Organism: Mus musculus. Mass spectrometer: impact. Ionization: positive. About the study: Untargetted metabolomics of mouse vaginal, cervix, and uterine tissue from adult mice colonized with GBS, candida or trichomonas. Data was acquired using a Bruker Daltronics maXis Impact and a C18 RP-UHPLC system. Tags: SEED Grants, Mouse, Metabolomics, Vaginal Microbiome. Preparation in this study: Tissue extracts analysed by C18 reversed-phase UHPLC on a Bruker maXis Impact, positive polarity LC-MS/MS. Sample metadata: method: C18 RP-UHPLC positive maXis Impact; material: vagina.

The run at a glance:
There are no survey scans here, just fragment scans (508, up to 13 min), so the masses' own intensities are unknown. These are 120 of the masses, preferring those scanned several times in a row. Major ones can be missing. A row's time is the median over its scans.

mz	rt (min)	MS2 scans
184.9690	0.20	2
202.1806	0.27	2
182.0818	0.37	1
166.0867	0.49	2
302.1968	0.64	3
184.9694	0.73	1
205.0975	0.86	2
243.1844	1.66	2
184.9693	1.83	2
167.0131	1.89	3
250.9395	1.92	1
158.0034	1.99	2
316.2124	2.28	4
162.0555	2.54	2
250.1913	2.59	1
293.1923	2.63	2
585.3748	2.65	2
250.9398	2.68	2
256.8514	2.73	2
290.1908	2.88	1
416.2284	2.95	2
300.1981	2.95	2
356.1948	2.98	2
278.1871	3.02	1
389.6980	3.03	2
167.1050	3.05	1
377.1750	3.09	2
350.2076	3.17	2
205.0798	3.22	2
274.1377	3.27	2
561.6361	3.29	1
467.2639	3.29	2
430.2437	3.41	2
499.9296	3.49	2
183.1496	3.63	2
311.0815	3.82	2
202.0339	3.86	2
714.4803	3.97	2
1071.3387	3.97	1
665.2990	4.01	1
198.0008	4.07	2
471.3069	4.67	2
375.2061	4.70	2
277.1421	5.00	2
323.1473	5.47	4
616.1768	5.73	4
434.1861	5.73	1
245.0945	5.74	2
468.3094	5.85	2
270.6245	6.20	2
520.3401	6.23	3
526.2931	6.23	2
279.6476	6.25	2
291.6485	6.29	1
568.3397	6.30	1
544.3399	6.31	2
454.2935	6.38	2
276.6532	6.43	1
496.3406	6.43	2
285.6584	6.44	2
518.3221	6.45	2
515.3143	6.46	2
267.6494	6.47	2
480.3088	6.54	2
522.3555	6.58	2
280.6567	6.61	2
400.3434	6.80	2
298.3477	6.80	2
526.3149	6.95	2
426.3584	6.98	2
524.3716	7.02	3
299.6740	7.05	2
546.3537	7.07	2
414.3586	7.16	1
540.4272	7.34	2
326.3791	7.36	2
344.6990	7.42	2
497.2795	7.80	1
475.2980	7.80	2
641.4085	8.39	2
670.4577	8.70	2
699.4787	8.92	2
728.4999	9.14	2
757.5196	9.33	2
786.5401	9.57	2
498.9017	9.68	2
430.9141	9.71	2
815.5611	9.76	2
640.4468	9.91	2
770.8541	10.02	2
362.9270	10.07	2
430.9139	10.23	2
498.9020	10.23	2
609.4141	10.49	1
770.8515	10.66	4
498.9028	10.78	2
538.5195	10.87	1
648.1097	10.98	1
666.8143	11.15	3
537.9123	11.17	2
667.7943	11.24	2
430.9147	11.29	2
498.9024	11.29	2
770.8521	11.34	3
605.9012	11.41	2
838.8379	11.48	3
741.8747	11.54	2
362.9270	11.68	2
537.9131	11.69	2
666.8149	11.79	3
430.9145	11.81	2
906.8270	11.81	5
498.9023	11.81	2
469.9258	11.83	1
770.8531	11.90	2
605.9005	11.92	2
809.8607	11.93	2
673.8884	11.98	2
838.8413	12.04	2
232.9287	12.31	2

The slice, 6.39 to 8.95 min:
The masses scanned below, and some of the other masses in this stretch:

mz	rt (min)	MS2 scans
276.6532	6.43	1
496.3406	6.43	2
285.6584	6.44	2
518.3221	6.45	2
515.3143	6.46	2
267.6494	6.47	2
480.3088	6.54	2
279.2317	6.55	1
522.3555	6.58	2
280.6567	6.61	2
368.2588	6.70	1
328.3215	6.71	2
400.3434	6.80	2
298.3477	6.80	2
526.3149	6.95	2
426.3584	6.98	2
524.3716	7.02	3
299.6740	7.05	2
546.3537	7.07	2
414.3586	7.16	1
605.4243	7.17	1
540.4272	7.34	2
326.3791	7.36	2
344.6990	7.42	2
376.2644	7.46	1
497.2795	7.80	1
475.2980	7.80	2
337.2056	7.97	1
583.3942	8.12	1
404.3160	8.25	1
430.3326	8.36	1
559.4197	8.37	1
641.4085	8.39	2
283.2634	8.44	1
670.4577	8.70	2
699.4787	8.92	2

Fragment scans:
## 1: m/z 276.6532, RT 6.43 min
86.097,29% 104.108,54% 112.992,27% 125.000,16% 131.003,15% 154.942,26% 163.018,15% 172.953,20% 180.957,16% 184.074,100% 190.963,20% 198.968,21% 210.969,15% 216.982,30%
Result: Likely inorganic or metal-containing ion. A better scan would help confirm this. Estimated probability 0.58.

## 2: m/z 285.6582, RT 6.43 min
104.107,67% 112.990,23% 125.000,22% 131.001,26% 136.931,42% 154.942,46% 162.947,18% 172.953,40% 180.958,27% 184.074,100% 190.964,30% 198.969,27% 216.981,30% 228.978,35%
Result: Likely inorganic or metal-containing ion. A better scan would help confirm this. Estimated probability 0.78.

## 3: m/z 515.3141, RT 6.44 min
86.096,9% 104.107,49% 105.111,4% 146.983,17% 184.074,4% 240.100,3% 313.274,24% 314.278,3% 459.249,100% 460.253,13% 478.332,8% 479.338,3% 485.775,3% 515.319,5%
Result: Small ions: 104.107 C5H14NO+, 86.096 C5H12N+. Often a marker: 104.107 (choline); isomers are possible.

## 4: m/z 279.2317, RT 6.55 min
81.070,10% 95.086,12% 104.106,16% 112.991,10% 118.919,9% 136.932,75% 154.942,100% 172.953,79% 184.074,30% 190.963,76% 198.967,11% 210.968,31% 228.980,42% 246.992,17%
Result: Ion formula C18H31O2+; adduct and structure open. A better scan would help confirm this. Much of the strong signal is not assigned to this ion.

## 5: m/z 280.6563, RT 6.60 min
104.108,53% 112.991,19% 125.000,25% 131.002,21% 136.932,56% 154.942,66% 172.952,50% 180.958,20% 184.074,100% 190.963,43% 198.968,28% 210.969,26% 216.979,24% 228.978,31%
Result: Likely inorganic or metal-containing ion. A better scan would help confirm this. Estimated probability 0.78.

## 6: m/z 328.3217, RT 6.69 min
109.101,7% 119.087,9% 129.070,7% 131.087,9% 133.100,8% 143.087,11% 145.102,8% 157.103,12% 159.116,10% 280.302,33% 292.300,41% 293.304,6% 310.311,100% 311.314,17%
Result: Fragment formulas: 310.311 C20H40NO+, 292.300 C20H38N+, 280.302 C19H38N+, 133.100 C10H13+. Ion C20H42NO2+, likely [M+H]+ of C20H41NO2; structure open. Estimated probability 0.73.
Chance of each structure for C20H41NO2 [M+H]+: 18% N,N-Dimethylsphingosine, CCCCCCCCCCCCCC=CC(O)C(CO)N(C)C; 82% something else

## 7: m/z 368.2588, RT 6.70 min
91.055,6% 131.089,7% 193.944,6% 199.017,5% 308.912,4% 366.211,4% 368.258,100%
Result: Tentative composition C24H34NO2+. A better scan would help confirm this.

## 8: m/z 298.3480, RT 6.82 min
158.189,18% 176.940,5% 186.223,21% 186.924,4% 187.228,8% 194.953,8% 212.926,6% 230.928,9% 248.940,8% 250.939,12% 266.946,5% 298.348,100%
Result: Tentative composition C20H44N+.

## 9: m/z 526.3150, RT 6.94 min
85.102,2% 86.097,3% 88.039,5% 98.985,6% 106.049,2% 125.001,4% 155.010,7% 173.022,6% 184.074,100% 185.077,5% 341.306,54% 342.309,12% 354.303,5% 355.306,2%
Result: Tentatively the lipid LPS 18:0 (C24H48NO9P, [M+H]+). Estimated probability 0.57.

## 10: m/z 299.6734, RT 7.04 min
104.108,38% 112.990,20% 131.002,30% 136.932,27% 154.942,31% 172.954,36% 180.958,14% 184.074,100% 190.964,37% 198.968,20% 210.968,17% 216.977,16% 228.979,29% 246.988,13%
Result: Unassigned.

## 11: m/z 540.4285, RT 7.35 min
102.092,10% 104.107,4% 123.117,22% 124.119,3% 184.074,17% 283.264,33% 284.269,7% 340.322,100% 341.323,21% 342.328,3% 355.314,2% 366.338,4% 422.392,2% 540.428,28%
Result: Ion C31H58NO6+, likely [M+H]+ of C31H57NO6; structure open. Estimated probability 0.81. Class: Fatty Acyls.
Chance of each structure for C31H57NO6 [M+H]+: 23% CCCCCCCCCCCCCCCC(=O)OCCN1C(C)(C)CC(OC(=O)CCC(=O)O)CC1(C)C (in silico); 77% something else

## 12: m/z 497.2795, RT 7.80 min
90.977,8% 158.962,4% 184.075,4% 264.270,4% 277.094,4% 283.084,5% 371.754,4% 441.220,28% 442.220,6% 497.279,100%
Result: Tentative composition C24H41N4O5S+. A better scan would help confirm this.

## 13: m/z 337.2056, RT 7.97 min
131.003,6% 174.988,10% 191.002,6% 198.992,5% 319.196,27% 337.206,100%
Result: Tentative composition C19H30ClN2O+. A better scan would help confirm this.

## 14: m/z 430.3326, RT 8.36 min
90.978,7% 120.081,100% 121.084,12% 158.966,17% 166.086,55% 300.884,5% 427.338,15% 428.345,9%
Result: Assigned ions: 166.086 C9H12NO2+, 120.081 C8H10N+. Tentatively the lipid FA 18:1 amide of phenylalanine (C27H43NO3, [M+H]+). Estimated probability 0.58.

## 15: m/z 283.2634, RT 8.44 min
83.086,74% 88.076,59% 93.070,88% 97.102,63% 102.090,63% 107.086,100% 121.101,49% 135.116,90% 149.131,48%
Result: Ion C18H35O2+, likely [M+H]+ of C18H34O2; structure open. Estimated probability 0.74.

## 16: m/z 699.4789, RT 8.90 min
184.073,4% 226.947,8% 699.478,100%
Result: Tentative composition C38H69NO8P+. What was isolated is the M+1 isotope of that ion.

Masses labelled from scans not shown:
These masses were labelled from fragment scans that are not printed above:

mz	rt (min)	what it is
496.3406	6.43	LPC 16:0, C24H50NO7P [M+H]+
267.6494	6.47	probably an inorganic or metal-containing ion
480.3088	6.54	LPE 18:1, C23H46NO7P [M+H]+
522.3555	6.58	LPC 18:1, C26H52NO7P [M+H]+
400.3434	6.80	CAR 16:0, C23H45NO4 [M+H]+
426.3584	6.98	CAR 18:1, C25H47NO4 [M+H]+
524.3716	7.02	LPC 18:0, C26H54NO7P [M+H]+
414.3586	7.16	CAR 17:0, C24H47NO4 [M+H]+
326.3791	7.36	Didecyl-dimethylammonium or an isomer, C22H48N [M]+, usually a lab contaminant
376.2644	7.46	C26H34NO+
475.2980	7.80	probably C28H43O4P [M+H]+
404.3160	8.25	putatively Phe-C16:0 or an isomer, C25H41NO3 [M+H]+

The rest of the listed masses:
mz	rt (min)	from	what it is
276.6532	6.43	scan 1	probably an inorganic or metal-containing ion
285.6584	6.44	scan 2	probably an inorganic or metal-containing ion
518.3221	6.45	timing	probably [M+Na]+ of the molecule that gives 496.3406 (LPC 16:0)
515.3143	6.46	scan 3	unknown
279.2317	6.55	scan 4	probably C18H31O2+ (the spectrum may be mixed)
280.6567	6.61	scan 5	probably an inorganic or metal-containing ion
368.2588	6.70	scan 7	tentatively C24H34NO2+
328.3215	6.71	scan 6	probably C20H41NO2 [M+H]+
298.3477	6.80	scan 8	tentatively C20H44N+
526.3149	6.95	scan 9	tentatively LPS 18:0, C24H48NO9P [M+H]+
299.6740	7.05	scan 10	unknown
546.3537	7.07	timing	probably [M+Na]+ of the molecule that gives 524.3716 (LPC 18:0)
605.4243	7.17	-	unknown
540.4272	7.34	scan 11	probably C31H57NO6 [M+H]+
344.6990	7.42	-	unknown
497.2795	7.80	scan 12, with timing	tentatively C24H41N4O5S+, though it may just be [M+Na]+ of the molecule that gives 475.2980 (C28H43O4P)
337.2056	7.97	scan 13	tentatively C19H30ClN2O+
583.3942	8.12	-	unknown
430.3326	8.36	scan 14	tentatively FA 18:1 amide of phenylalanine, C27H43NO3 [M+H]+
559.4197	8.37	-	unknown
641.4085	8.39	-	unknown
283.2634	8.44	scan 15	probably C18H34O2 [M+H]+
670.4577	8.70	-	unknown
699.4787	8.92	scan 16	perhaps an isotope peak of C38H69NO8P+

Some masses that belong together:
- At 6.43 min, 2 masses probably come from one molecule, LPC 16:0 (C24H50NO7P): 496.3406 [M+H]+ and 518.3221 [M+Na]+.
- At 7.02 min, 2 masses probably come from one molecule, LPC 18:0 (C26H54NO7P): 524.3716 [M+H]+ and 546.3537 [M+Na]+.